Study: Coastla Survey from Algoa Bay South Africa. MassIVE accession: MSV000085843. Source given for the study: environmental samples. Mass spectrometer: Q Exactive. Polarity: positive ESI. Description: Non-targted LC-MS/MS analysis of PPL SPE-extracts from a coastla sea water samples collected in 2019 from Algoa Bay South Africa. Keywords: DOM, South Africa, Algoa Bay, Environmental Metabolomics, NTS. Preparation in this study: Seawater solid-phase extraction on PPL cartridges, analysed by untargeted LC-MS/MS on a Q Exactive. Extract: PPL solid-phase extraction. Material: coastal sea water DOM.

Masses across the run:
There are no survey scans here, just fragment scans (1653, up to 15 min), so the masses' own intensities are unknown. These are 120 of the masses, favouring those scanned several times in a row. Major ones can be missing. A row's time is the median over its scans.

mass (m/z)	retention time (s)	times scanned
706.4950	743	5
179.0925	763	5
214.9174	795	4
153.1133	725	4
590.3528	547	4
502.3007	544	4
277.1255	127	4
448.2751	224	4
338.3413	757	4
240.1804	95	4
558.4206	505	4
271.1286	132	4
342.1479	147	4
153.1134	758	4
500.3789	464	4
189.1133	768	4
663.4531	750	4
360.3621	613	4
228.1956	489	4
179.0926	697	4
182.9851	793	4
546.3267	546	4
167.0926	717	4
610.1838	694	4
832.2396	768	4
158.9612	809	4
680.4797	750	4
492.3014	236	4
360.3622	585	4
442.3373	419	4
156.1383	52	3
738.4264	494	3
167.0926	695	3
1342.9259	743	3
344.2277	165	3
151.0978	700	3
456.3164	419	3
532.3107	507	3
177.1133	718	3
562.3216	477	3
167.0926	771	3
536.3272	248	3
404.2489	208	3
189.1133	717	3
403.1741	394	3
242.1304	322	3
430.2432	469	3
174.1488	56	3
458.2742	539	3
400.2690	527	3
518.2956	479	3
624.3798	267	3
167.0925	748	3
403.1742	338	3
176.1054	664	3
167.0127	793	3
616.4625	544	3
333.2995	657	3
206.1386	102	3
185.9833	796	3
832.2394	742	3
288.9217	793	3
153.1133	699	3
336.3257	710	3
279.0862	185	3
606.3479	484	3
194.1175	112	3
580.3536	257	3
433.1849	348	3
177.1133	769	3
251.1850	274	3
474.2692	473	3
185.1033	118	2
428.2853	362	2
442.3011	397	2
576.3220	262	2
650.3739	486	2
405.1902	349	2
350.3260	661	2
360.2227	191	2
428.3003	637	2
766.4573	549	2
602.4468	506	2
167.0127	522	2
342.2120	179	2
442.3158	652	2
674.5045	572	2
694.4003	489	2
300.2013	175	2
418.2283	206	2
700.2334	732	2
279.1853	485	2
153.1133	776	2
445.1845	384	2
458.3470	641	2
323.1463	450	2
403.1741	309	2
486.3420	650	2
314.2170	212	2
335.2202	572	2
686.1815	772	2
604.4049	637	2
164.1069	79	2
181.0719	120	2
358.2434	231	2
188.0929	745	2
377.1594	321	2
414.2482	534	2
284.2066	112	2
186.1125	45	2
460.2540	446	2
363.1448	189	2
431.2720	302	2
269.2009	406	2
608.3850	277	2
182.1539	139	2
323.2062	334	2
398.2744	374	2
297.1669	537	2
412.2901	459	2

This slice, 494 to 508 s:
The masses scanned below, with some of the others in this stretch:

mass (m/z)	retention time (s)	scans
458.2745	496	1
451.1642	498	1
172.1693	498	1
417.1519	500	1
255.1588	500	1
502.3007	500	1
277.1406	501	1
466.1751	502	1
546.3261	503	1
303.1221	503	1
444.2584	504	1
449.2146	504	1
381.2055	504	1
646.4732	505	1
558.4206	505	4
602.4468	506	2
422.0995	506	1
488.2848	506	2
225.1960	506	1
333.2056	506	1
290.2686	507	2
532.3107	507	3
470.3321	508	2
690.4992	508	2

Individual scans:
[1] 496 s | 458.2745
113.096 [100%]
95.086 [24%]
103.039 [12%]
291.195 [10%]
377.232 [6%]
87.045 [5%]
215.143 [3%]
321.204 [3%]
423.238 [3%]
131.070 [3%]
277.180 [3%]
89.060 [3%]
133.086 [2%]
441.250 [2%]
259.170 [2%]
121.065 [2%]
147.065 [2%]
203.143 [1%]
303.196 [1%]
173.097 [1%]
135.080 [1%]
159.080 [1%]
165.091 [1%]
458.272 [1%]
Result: Tentative composition C23H40NO8+.
Peak formulas, by exact mass:
- 87.045 C4H7O2+
- 95.086 C7H11+
- 103.039 C4H7O3+
- 113.096 C7H13O+
- 291.195 C18H27O3+
- 377.232 C22H33O5+
- 458.272 precursor

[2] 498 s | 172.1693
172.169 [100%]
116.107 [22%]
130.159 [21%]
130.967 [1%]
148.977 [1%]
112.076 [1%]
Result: C10H22NO+; most likely C10H21NO as [M+H]+. No structure assigned. Likely class: Carboxylic acids and derivatives.
Peak formulas, by exact mass:
- 116.107 C6H14NO+
- 130.159 C8H20N+
- 172.169 precursor
Candidates for C10H21NO [M+H]+, with the chance of each:
- 17% N,N-Dibutylacetamide, CCCCN(CCCC)C(C)=O
- 83% not listed

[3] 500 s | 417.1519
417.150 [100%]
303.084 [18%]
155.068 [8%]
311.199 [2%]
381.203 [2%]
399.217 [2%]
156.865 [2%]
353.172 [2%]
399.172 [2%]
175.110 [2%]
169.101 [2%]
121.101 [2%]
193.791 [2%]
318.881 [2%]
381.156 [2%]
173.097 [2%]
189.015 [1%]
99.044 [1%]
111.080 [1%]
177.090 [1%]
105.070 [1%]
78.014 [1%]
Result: Tentative formulas, best first: C20H26NaO8+, score 0.17. Low-mass fragments fit 169.101 C13H13+, 121.101 C9H13+, 111.080 C7H11O+, 105.070 C8H9+, 99.044 C5H7O2+.

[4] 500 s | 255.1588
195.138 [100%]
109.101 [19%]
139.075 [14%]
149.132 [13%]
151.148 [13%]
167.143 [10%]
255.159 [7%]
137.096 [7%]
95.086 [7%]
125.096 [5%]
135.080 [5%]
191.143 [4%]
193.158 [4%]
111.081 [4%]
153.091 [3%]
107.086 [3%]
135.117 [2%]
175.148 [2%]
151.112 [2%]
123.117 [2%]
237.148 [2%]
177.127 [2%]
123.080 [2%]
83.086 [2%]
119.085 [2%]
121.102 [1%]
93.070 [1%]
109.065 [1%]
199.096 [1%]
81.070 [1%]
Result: Ion formula C14H23O4+; adduct and structure open.
Peak formulas, by exact mass:
- 95.086 C7H11+
- 109.101 C8H13+
- 111.081 C7H11O+
- 125.096 C8H13O+
- 135.080 C9H11O+
- 137.096 C9H13O+
- 139.075 C8H11O2+
- 149.132 C11H17+
- 151.148 C11H19+
- 167.143 C11H19O+
- 191.143 C13H19O+
- 193.158 C13H21O+
- 195.138 C12H19O2+
- 255.159 precursor

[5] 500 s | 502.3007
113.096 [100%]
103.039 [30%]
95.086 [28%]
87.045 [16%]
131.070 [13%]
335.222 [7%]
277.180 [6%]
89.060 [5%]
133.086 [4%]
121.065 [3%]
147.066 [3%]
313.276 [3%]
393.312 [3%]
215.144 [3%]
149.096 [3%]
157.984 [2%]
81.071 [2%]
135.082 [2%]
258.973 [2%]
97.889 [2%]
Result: C25H44NO9+; most likely C25H40O9 as [M+NH4]+. No structure assigned.
Peak formulas, by exact mass:
- 87.045 C4H7O2+
- 89.060 C4H9O2+
- 95.086 C7H11+
- 103.039 C4H7O3+
- 113.096 C7H13O+
- 131.070 C6H11O3+
- 133.086 C6H13O3+
- 277.180 C17H25O3+
- 335.222 C20H31O4+

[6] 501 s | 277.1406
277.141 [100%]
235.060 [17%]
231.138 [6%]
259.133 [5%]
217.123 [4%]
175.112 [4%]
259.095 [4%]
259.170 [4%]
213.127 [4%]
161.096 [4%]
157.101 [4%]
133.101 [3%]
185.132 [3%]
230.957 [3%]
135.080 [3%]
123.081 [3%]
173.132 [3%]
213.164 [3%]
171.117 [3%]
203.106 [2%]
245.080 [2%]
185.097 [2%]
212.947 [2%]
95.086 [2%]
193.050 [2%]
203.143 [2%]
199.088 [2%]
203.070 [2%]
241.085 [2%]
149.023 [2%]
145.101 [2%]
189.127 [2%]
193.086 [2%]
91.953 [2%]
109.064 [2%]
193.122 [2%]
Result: Ion formula C14H22NaO4+; adduct and structure open. Another ion of the same compound would help confirm this.

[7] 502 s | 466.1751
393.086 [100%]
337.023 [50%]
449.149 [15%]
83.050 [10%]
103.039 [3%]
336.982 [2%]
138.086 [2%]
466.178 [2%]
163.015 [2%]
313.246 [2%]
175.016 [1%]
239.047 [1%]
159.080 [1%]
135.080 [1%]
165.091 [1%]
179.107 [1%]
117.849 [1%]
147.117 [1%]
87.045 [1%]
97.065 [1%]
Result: Losses from the precursor: NH3 to 449.149. Low-mass fragments fit 83.050 C5H7O+.

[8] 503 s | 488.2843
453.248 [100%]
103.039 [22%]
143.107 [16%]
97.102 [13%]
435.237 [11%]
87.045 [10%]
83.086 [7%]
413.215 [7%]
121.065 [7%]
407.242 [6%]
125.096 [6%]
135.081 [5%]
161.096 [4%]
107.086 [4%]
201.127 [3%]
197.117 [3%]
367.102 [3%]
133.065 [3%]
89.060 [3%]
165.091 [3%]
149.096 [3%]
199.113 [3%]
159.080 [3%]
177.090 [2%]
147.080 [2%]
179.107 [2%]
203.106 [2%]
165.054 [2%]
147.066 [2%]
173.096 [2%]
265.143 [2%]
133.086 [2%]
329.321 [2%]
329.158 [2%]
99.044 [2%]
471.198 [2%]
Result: Tentative composition C24H42NO9+.
Peak formulas, by exact mass:
- 83.086 C6H11+
- 87.045 C4H7O2+
- 97.102 C7H13+
- 103.039 C4H7O3+
- 107.086 C8H11+
- 121.065 C8H9O+
- 125.096 C8H13O+
- 135.081 C9H11O+
- 143.107 C8H15O2+
- 161.096 C11H13O+
- 453.248 C24H37O8+

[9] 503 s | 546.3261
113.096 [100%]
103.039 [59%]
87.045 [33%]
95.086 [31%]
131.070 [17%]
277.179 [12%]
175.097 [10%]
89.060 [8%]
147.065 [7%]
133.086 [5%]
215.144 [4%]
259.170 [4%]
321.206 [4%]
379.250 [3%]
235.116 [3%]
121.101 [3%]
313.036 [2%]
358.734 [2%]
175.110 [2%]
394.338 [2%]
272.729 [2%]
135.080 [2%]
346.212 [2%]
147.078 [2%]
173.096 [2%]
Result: C27H48NO10+; most likely C27H44O10 as [M+NH4]+. No structure assigned.
Peak formulas, by exact mass:
- 87.045 C4H7O2+
- 89.060 C4H9O2+
- 95.086 C7H11+
- 103.039 C4H7O3+
- 113.096 C7H13O+
- 131.070 C6H11O3+
- 133.086 C6H13O3+
- 147.065 C6H11O4+
- 175.097 C8H15O4+
- 215.144 C15H19O+

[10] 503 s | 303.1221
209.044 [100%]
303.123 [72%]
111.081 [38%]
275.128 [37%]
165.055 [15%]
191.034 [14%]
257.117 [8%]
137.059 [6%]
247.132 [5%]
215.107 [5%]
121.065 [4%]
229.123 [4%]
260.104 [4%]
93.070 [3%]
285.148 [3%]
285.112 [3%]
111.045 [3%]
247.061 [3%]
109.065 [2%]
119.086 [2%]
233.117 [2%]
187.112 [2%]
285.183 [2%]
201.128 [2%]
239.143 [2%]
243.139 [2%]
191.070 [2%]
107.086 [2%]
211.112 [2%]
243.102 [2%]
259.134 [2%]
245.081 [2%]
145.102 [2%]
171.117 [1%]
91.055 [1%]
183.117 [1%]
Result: Ion formula C17H19O5+; adduct and structure open.
Peak formulas, by exact mass:
- 111.081 C7H11O+
- 121.065 C8H9O+
- 137.059 C8H9O2+
- 165.055 C9H9O3+
- 191.034 C10H7O4+
- 209.044 C10H9O5+
- 215.107 C14H15O2+
- 257.117 C16H17O3+
- 275.128 C16H19O4+
- 303.123 precursor

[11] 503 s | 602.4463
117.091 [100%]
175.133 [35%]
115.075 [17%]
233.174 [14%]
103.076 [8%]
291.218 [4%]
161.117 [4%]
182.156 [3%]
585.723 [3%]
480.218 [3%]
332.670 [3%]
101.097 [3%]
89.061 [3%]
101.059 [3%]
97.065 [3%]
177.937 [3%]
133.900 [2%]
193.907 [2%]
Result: C29H64NO11+; most likely C29H60O11 as [M+NH4]+. No structure assigned.
Peak formulas, by exact mass:
- 103.076 C5H11O2+
- 115.075 C6H11O2+
- 117.091 C6H13O2+
- 175.133 C9H19O3+
- 291.218 C15H31O5+
Candidates for C29H60O11 [M+NH4]+, with the chance of each:
- 13% CC(O)COC(C)COC(C)COC(C)COC(C)COC(C)COC(C)COC(C)COC(C)COCCO (in silico)
- 7% CC(CO)OCC(C)OCC(C)OCC(C)OCC(C)OCC(C)OCC(C)OCC(C)OCC(C)OCCO (in silico)
- 6% CCOCC(O)COC(C)COC(C)COC(C)COC(C)COC(C)COC(C)COC(C)COC(C)CO
- 74% not listed

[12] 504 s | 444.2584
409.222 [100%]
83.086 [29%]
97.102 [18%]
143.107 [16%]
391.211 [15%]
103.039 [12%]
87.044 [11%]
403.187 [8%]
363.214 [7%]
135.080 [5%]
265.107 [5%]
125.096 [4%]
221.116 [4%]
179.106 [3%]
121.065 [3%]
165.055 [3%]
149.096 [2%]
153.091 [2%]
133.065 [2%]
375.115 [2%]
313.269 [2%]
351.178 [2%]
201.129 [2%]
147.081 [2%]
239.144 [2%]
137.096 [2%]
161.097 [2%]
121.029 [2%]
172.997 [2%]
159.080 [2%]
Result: Tentative composition C22H38NO8+.
Peak formulas, by exact mass:
- 83.086 C6H11+
- 87.044 C4H7O2+
- 97.102 C7H13+
- 103.039 C4H7O3+
- 125.096 C8H13O+
- 135.080 C9H11O+
- 143.107 C8H15O2+
- 391.211 C22H31O6+
- 409.222 C22H33O7+

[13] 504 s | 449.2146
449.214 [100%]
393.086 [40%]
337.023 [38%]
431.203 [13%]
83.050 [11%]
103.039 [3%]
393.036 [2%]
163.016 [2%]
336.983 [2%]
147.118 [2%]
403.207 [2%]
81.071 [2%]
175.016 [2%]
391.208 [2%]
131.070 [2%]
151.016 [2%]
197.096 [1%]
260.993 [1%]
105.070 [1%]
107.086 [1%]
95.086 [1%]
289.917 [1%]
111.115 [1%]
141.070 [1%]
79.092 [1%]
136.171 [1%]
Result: Tentative composition C22H34NaO8+.

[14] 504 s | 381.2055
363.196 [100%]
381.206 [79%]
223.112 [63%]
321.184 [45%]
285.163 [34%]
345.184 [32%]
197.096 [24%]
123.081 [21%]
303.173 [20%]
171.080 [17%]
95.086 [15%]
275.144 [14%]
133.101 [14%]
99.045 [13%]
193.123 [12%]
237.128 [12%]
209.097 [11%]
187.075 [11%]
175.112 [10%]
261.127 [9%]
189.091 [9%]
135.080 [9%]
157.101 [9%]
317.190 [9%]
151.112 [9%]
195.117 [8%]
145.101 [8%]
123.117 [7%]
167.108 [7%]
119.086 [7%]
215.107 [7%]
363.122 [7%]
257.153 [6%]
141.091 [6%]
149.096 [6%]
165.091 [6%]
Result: Ion formula C24H29O4+; adduct and structure open.
Peak formulas, by exact mass:
- 95.086 C7H11+
- 99.045 C5H7O2+
- 119.086 C9H11+
- 123.081 C8H11O+
- 123.117 C9H15+
- 133.101 C10H13+
- 135.080 C9H11O+
- 141.091 C8H13O2+
- 145.101 C11H13+
- 149.096 C10H13O+
- 151.112 C10H15O+
- 157.101 C12H13+
- 165.091 C10H13O2+
- 167.108 C10H15O2+
- 171.080 C12H11O+
- 175.112 C12H15O+
- 189.091 C12H13O2+
- 193.123 C12H17O2+
- 195.117 C15H15+
- 197.096 C14H13O+
- 209.097 C15H13O+
- 215.107 C14H15O2+
- 223.112 C16H15O+
- 237.128 C17H17O+
- 275.144 C20H19O+
- 317.190 C23H25O+
- 363.196 C24H27O3+
- 381.206 precursor

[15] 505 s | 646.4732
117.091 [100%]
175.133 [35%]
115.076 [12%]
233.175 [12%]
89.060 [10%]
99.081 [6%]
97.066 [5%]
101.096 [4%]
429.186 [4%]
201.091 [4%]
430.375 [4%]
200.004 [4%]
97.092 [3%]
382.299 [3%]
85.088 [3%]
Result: Low-mass fragments fit 117.091 C6H13O2+, 115.076 C6H11O2+, 99.081 C6H11O+, 89.060 C4H9O2+.

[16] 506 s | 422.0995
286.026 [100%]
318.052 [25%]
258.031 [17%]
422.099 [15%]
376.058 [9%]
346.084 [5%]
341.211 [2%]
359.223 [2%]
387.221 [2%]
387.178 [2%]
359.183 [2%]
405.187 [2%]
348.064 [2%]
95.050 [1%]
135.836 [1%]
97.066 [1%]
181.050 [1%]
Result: O-Des[2-aminoethyl]-O-carboxymethyl dehydroamlodipine, CCOC(=O)c1c(COCC(=O)O)nc(C)c(C(=O)OC)c1-c1ccccc1Cl; C20H20ClNO7, [M+H]+. No standard was run.
Peak formulas, by exact mass:
- 258.031 C14H9ClNO2+
- 286.026 C15H9ClNO3+
- 318.052 C16H13ClNO4+
- 346.084 C18H17ClNO4+ (piece *Cc1nc(C)c(C(=O)OC)c(-c2ccccc2Cl)c1C(=O)OCC)
- 376.058 C18H15ClNO6+
- 422.099 precursor
Candidates for C20H20ClNO7 [M+H]+, with the chance of each:
- 94% O-Des[2-aminoethyl]-O-carboxymethyl dehydroamlodipine, CCOC(=O)c1c(COCC(=O)O)nc(C)c(C(=O)OC)c1-c1ccccc1Cl
- 6% not listed

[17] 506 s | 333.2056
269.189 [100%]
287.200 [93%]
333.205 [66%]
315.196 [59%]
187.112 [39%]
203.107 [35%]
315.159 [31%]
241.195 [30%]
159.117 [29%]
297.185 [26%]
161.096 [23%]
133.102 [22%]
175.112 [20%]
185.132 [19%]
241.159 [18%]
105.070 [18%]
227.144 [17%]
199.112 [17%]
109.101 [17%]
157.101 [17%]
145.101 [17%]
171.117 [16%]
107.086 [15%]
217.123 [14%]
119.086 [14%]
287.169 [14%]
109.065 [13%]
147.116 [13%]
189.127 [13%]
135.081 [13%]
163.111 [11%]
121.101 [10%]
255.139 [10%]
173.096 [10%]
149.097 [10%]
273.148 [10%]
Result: C20H29O4+; most likely C20H28O4 as [M+H]+. No structure assigned.
Peak formulas, by exact mass:
- 105.070 C8H9+
- 107.086 C8H11+
- 109.065 C7H9O+
- 109.101 C8H13+
- 119.086 C9H11+
- 121.101 C9H13+
- 133.102 C10H13+
- 135.081 C9H11O+
- 145.101 C11H13+
- 147.116 C11H15+
- 149.097 C10H13O+
- 157.101 C12H13+
- 159.117 C12H15+
- 161.096 C11H13O+
- 163.111 C11H15O+
- 171.117 C13H15+
- 173.096 C12H13O+
- 175.112 C12H15O+
- 185.132 C14H17+
- 187.112 C13H15O+
- 189.127 C13H17O+
- 199.112 C14H15O+
- 203.107 C13H15O2+
- 217.123 C14H17O2+
- 227.144 C16H19O+
- 241.159 C17H21O+
- 241.195 C18H25+
- 255.139 C17H19O2+
- 297.185 C20H25O2+
- 315.196 C20H27O3+
- 333.205 precursor
Candidates for C20H28O4 [M+H]+, with the chance of each:
- 15% CC(C)(O)c1ccc2c(c1)C(O)CC1C(C)(C(=O)O)CCCC21C
- 10% C=CC1(C)CCC2=C(C(=O)CC3C(C)(C(=O)O)CCCC23C)C1O
- 5% C=CC1(C)C=C2C3OC(=O)C4(CCCC(C)(C)C4C3O)C2(O)CC1
- 70% not listed

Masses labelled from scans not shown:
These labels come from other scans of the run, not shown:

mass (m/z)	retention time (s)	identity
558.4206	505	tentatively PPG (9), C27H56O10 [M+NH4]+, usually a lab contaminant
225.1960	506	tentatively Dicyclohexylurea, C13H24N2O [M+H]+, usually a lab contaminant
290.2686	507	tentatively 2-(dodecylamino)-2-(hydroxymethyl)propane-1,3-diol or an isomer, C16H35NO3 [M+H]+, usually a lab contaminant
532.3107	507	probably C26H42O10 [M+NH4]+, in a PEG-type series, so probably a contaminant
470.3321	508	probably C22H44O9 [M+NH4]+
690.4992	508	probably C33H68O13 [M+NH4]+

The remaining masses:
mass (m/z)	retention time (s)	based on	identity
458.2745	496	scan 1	tentatively C23H40NO8+
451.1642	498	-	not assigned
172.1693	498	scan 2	probably C10H21NO [M+H]+
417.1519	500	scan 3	not assigned
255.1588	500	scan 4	C14H23O4+
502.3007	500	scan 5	probably C25H40O9 [M+NH4]+
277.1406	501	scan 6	probably C14H22NaO4+
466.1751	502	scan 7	not assigned
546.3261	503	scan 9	probably C27H44O10 [M+NH4]+
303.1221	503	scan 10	C17H19O5+
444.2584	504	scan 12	tentatively C22H38NO8+, in a PEG-type series, so probably a contaminant
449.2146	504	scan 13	tentatively C22H34NaO8+
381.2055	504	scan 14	C24H29O4+
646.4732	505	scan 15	not assigned
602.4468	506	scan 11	probably C29H60O11 [M+NH4]+
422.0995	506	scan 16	O-Des[2-aminoethyl]-O-carboxymethyl dehydroamlodipine, C20H20ClNO7 [M+H]+
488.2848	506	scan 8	tentatively C24H42NO9+, in a PEG-type series, so probably a contaminant
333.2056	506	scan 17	probably C20H28O4 [M+H]+